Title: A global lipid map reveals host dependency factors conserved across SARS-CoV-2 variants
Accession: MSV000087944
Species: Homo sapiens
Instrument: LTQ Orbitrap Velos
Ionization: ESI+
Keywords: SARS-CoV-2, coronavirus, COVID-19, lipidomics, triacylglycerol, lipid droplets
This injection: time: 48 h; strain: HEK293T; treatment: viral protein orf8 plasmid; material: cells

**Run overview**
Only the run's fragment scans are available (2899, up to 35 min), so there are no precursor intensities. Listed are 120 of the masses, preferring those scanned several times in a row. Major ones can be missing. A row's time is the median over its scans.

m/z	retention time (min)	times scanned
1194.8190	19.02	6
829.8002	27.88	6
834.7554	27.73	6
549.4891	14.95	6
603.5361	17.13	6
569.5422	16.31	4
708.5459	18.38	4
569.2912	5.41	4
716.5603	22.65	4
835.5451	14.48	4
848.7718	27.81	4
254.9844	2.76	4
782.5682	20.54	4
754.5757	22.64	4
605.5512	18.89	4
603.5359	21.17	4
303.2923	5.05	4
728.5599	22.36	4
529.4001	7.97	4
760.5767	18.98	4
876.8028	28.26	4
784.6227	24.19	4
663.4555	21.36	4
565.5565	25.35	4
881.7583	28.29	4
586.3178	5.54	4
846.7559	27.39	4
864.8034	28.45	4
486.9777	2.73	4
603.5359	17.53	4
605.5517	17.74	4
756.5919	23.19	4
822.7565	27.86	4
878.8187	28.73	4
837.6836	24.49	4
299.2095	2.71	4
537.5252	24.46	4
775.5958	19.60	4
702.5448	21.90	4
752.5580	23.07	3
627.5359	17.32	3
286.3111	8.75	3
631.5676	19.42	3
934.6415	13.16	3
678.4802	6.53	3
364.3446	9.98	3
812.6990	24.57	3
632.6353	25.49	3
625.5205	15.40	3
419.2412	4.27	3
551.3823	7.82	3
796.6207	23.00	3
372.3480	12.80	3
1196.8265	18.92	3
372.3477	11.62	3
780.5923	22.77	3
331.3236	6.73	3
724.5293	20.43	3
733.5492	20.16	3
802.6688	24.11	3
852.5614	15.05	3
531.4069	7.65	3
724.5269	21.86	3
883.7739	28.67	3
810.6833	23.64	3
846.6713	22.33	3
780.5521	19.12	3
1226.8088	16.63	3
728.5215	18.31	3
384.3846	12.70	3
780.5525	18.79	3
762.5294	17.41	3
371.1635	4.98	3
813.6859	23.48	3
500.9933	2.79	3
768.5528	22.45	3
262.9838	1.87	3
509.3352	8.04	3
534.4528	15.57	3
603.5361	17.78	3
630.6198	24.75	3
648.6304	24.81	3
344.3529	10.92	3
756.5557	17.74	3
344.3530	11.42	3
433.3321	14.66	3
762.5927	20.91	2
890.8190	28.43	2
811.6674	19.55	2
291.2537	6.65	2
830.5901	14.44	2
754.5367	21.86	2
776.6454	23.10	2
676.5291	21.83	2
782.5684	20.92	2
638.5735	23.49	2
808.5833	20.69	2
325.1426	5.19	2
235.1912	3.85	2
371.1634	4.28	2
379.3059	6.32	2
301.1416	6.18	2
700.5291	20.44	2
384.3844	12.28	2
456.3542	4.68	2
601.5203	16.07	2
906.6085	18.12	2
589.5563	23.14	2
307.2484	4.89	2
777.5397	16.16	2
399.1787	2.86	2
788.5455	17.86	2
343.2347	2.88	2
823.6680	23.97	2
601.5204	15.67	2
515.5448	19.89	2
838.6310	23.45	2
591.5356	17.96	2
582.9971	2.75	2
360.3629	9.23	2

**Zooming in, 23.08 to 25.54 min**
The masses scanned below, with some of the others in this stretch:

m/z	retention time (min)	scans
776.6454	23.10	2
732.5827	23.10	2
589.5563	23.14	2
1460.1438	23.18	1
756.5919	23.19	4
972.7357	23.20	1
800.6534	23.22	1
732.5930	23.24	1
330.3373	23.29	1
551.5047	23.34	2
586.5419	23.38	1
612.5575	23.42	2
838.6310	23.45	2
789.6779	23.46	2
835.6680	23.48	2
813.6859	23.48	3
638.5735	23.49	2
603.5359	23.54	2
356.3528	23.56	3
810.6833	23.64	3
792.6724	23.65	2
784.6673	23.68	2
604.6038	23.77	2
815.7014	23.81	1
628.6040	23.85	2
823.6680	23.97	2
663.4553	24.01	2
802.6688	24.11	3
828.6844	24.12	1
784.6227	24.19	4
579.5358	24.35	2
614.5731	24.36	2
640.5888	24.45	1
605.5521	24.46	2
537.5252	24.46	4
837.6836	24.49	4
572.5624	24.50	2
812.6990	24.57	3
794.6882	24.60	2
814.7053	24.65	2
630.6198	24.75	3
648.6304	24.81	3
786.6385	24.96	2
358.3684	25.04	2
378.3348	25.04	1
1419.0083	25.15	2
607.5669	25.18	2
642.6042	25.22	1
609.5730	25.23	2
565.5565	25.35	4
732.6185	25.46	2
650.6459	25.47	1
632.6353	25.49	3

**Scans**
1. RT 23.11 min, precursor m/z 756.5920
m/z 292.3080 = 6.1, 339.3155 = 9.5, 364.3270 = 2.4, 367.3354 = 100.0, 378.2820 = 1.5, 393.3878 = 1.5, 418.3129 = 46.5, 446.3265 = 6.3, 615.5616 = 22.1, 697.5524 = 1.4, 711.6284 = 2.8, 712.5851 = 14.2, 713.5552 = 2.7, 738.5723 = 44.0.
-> Ion formula probably C43H83NO7P+. This scan alone may not settle the call.

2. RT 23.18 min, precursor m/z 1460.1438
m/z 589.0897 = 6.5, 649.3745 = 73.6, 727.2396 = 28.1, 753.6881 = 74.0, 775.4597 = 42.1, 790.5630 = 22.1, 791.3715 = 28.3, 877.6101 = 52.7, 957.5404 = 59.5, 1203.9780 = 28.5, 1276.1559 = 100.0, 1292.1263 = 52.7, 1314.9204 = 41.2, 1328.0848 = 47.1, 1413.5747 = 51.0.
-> Composition C82H161N2O14P2+; not identified further. This ion alone may not settle the call.

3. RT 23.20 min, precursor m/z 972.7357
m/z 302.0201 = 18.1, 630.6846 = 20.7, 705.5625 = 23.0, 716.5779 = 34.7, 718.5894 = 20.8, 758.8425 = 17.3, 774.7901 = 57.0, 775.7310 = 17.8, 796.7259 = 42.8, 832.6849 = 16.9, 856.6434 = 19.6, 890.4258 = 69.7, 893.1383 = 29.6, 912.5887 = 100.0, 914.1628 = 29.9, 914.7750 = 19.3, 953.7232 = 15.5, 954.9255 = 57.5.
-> Ion formula probably C54H102NO13+. This scan alone may not settle the call.

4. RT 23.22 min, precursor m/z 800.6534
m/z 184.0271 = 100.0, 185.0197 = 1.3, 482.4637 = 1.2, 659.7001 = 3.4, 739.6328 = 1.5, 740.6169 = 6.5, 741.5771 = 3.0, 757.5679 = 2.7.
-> Ion formula probably C46H91NO7P+. This scan alone may not settle the call.

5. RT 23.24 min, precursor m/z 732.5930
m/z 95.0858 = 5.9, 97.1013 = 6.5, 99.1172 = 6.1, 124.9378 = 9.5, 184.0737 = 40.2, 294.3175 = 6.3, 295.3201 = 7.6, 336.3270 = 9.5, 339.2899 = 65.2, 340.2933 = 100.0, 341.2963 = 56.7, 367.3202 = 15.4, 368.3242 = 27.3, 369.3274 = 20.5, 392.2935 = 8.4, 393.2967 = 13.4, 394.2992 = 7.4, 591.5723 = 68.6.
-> Ion formula probably C41H83NO7P+.

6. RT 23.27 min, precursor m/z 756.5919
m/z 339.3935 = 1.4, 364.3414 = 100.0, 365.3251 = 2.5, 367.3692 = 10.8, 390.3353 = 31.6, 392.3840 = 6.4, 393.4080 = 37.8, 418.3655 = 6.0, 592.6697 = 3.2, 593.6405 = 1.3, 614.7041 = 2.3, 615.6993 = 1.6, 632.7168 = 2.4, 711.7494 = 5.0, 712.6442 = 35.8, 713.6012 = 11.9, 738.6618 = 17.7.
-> Ion formula probably C43H83NO7P+. This scan alone may not settle the call. Some main peaks are unassigned, so the spectrum may be mixed.

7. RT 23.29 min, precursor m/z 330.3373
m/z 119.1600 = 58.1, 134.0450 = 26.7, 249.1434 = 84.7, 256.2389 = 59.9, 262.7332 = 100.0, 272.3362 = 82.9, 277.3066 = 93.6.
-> Composition C20H44NO2+; not identified further. Some main peaks are unassigned, so the spectrum may be mixed.

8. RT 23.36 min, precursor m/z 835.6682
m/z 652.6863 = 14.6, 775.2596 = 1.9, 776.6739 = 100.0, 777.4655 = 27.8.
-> Ion formula probably C47H93N2NaO6P+. This scan alone may not settle the call.

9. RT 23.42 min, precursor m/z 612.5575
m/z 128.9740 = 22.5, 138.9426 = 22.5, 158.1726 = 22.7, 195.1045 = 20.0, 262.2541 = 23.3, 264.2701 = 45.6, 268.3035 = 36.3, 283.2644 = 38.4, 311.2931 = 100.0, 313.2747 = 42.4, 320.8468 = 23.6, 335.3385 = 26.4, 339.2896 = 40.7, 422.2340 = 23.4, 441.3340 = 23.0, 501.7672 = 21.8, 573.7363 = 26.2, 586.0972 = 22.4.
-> Composition C37H74NO5+; not identified further.

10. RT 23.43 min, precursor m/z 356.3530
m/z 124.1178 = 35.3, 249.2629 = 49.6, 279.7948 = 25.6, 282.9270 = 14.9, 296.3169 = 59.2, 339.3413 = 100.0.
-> Composition C22H46NO2+; not identified further. Some main peaks are unassigned, so the spectrum may be mixed.

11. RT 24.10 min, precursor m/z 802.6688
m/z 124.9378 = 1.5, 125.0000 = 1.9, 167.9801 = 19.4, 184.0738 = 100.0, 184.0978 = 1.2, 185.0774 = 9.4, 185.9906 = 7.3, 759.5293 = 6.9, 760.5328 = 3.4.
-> ether phosphatidylcholine; PC O-38:1; C46H92NO7P; [M+H]+.
Peaks:
- 184.0738 = C5H15NO4P+

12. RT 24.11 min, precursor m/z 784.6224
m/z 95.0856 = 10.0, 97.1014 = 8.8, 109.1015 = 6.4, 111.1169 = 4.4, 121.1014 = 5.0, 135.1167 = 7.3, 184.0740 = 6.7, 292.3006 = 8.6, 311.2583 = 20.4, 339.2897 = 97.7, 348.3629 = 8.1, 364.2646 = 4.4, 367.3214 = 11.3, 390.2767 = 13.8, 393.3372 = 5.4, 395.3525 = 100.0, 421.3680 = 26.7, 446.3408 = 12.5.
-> [M+H]+ of PE O-40:3, C45H86NO7P.
Peaks:
- 446.3408 = C24H49NO4P+
- 421.3680 = C27H49O3+
- 395.3525 = C25H47O3+
- 393.3372 = C25H45O3+
- 390.2767 = C20H41NO4P+
- 367.3214 = C23H43O3+
- 364.2646 = C25H34NO+
- 348.3629 = C24H46N+
- 339.2897 = C21H39O3+
- 311.2583 = C19H35O3+
- 292.3006 = C20H38N+
- 184.0740 = C5H15NO4P+
- 135.1167 = C10H15+
- 121.1014 = C9H13+
- 111.1169 = C8H15+
- 109.1015 = C8H13+
- 97.1014 = C7H13+
- 95.0856 = C7H11+

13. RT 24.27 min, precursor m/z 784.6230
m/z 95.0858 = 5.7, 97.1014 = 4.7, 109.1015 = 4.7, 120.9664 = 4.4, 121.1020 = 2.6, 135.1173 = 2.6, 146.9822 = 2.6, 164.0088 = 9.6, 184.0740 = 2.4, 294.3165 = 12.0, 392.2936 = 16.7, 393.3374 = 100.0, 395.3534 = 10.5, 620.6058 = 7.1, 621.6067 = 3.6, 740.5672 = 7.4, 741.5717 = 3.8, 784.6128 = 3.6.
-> Likely formula C45H86NO7P ([M+H]+, ion C45H87NO7P+). Class: Glycerophospholipids.
Peaks:
- 395.3534 = C25H47O3+
- 393.3374 = C25H45O3+
- 392.2936 = C20H43NO4P+
- 294.3165 = C20H40N+
- 109.1015 = C8H13+
- 97.1014 = C7H13+
- 95.0858 = C7H11+

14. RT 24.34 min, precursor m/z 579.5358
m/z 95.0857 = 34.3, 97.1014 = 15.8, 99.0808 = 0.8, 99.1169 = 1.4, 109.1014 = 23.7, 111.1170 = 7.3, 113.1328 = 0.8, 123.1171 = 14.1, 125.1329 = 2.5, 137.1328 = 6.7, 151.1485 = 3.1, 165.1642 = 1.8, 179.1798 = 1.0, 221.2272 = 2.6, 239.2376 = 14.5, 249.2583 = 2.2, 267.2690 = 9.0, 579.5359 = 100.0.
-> Composition C37H71O4+; not identified further. Class: Glycerolipids.
Peaks:
- 579.5359 = C37H71O4+ precursor
- 267.2690 = C18H35O+
- 249.2583 = C18H33+
- 239.2376 = C16H31O+
- 221.2272 = C16H29+
- 165.1642 = C12H21+
- 151.1485 = C11H19+
- 137.1328 = C10H17+
- 125.1329 = C9H17+
- 123.1171 = C9H15+
- 111.1170 = C8H15+
- 109.1014 = C8H13+
- 99.1169 = C7H15+
- 97.1014 = C7H13+
- 95.0857 = C7H11+

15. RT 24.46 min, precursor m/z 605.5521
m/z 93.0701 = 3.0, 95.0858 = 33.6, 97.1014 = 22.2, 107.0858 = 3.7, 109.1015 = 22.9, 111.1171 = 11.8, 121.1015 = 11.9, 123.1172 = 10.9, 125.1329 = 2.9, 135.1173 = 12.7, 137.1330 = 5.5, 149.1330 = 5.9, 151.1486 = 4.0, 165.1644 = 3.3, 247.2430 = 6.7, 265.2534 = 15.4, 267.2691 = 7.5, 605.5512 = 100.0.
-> Likely formula C39H74O5 ([M+H-H2O]+, ion C39H73O4+). Class: Glycerolipids.
Peaks:
- 605.5512 = C39H73O4+ precursor
- 267.2691 = C18H35O+
- 265.2534 = C18H33O+
- 247.2430 = C18H31+
- 165.1644 = C12H21+
- 151.1486 = C11H19+
- 149.1330 = C11H17+
- 137.1330 = C10H17+
- 135.1173 = C10H15+
- 125.1329 = C9H17+
- 123.1172 = C9H15+
- 121.1015 = C9H13+
- 111.1171 = C8H15+
- 109.1015 = C8H13+
- 107.0858 = C8H11+
- 97.1014 = C7H13+
- 95.0858 = C7H11+
- 93.0701 = C7H9+

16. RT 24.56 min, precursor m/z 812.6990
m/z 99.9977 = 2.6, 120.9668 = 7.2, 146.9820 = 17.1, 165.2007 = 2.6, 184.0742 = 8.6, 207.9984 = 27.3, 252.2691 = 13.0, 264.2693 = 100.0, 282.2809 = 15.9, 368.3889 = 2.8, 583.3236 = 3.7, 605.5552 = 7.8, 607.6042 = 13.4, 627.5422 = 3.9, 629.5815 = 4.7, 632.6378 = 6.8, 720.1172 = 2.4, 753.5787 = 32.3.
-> hexosylceramide; HexCer 18:1;O2/24:0; C48H93NO8; [M+H]+. Double-bond positions are not determined.
Peaks:
- 607.6042 = C40H79O3+
- 264.2693 = C18H34N+
- 252.2691 = C17H34N+

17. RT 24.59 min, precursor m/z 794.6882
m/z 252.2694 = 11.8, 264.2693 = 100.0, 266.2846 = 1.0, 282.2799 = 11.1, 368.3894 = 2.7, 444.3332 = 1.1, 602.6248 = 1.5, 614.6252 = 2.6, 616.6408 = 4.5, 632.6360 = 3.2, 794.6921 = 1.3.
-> Likely formula C48H93NO8 ([M+H-H2O]+, ion C48H92NO7+). Class: Sphingolipids.
Peaks:
- 794.6921 = C48H92NO7+ precursor
- 616.6408 = C42H82NO+ loss of C6H10O6
- 282.2799 = C18H36NO+
- 264.2693 = C18H34N+
- 252.2694 = C17H34N+

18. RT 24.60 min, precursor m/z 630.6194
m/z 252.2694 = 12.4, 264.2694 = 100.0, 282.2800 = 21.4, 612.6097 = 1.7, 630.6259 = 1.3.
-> Likely formula C42H81NO3 ([M+H-H2O]+, ion C42H80NO2+). Class: Sphingolipids.
Peaks:
- 630.6259 = C42H80NO2+ precursor
- 282.2800 = C18H36NO+
- 264.2694 = C18H34N+
- 252.2694 = C17H34N+

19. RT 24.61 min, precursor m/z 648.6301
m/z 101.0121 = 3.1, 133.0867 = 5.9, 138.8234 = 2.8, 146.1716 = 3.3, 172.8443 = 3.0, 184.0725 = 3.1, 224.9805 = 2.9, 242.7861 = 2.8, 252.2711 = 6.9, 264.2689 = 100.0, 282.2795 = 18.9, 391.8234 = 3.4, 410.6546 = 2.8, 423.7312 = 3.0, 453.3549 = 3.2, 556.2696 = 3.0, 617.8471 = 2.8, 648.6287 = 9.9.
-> ceramide; Cer 18:1;O2/24:1; C42H81NO3; [M+H]+.
Peaks:
- 648.6287 = C42H82NO3+ precursor
- 282.2795 = C18H36NO+
- 264.2689 = C18H34N+

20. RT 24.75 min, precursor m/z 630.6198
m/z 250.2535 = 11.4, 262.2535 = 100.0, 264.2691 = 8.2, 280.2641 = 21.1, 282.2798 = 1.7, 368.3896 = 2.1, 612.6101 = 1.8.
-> Composition C42H80NO2+; not identified further. Class: Fatty Acyls.
Peaks:
- 280.2641 = C18H34NO+
- 264.2691 = C18H34N+
- 262.2535 = C18H32N+
- 250.2535 = C17H32N+

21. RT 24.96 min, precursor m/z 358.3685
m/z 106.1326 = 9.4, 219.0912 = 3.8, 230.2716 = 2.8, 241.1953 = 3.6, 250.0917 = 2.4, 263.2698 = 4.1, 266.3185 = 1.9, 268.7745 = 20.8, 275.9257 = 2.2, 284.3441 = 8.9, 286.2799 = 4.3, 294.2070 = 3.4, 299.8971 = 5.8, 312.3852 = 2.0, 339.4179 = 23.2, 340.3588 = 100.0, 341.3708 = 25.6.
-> Composition C22H48NO2+; not identified further.
Peaks:
- 340.3588 = C22H46NO+ loss of H2O

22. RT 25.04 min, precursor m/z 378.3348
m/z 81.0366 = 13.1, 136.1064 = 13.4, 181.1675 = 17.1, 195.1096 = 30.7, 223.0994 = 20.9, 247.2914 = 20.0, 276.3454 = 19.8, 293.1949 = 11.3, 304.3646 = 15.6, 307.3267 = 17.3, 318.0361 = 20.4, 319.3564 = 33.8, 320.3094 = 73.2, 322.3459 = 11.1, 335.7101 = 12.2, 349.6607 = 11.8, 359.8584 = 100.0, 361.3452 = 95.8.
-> Ion formula probably C22H45NNaO2+. This ion alone may not settle the call. Some main peaks are unassigned, so the spectrum may be mixed.

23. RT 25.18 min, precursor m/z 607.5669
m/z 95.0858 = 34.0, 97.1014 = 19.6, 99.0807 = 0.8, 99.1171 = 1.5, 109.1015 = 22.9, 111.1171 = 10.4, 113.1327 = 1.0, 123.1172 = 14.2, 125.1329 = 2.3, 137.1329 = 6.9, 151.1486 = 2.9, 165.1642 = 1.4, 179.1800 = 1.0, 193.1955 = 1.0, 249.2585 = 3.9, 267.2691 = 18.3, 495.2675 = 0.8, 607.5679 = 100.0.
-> Composition C39H75O4+; not identified further. Class: Glycerolipids.
Peaks:
- 607.5679 = C39H75O4+ precursor
- 267.2691 = C18H35O+
- 249.2585 = C18H33+
- 165.1642 = C12H21+
- 151.1486 = C11H19+
- 137.1329 = C10H17+
- 125.1329 = C9H17+
- 123.1172 = C9H15+
- 111.1171 = C8H15+
- 109.1015 = C8H13+
- 99.1171 = C7H15+
- 97.1014 = C7H13+
- 95.0858 = C7H11+

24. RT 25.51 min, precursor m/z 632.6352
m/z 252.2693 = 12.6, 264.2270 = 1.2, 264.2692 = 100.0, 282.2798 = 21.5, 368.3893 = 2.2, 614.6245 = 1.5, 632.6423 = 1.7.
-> Lipid: Cer 18:1;O2/24:0 (C42H83NO3, [M+H-H2O]+). Double-bond positions are not determined.
Peaks:
- 632.6423 = C42H82NO2+ precursor
- 282.2798 = C18H36NO+
- 264.2692 = C18H34N+
- 252.2693 = C17H34N+

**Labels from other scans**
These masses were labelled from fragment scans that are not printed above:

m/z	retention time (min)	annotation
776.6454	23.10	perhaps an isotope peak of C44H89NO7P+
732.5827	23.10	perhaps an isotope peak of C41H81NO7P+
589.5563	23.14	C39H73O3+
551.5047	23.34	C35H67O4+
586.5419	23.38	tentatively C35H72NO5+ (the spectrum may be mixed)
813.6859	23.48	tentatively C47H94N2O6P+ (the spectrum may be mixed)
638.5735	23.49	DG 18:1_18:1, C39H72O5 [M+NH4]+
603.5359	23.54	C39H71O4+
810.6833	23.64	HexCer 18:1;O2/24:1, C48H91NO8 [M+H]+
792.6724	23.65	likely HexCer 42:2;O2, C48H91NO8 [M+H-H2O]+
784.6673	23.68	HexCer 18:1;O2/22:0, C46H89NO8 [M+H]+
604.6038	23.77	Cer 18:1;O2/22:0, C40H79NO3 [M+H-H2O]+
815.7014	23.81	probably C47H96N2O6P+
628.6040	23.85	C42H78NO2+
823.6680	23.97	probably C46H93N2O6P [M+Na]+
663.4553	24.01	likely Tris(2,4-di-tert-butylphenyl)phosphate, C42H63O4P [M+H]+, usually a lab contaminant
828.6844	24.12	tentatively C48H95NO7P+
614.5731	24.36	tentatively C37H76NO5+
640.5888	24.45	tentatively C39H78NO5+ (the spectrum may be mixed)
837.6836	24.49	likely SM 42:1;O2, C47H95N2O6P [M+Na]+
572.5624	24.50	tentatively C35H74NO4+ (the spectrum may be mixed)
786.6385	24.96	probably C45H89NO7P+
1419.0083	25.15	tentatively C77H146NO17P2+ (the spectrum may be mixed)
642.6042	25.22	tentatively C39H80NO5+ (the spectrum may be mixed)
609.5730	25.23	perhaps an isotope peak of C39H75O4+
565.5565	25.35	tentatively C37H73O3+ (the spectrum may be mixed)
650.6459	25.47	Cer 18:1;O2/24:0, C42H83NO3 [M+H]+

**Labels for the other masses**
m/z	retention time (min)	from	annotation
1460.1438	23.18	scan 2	probably C82H161N2O14P2+
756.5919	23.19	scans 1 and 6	tentatively C43H83NO7P+
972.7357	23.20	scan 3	tentatively C54H102NO13+
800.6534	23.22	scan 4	tentatively C46H91NO7P+
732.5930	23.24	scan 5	tentatively C41H83NO7P+
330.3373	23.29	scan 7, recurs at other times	probably C20H44NO2+ (the spectrum may be mixed) (perhaps background, or a peak's tail)
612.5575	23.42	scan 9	probably C37H74NO5+
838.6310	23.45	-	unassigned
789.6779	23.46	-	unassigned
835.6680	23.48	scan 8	tentatively C47H93N2NaO6P+
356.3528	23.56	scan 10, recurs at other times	probably C22H46NO2+ (the spectrum may be mixed) (perhaps background, or a peak's tail)
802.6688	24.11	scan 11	PC O-38:1, C46H92NO7P [M+H]+
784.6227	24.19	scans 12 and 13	PE O-40:3, C45H86NO7P [M+H]+
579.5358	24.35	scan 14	C37H71O4+
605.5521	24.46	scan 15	probably C39H74O5 [M+H-H2O]+
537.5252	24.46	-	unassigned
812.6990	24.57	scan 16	HexCer 18:1;O2/24:0, C48H93NO8 [M+H]+
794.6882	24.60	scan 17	probably C48H93NO8 [M+H-H2O]+
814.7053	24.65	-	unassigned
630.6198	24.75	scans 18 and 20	probably C42H81NO3 [M+H-H2O]+
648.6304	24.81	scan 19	Cer 18:1;O2/24:1, C42H81NO3 [M+H]+
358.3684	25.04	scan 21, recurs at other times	C22H48NO2+ (perhaps background, or a peak's tail)
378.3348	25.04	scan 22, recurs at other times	tentatively C22H45NNaO2+ (the spectrum may be mixed) (perhaps background, or a peak's tail)
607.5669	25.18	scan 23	C39H75O4+
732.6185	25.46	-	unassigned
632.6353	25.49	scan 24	Cer 18:1;O2/24:0, C42H83NO3 [M+H-H2O]+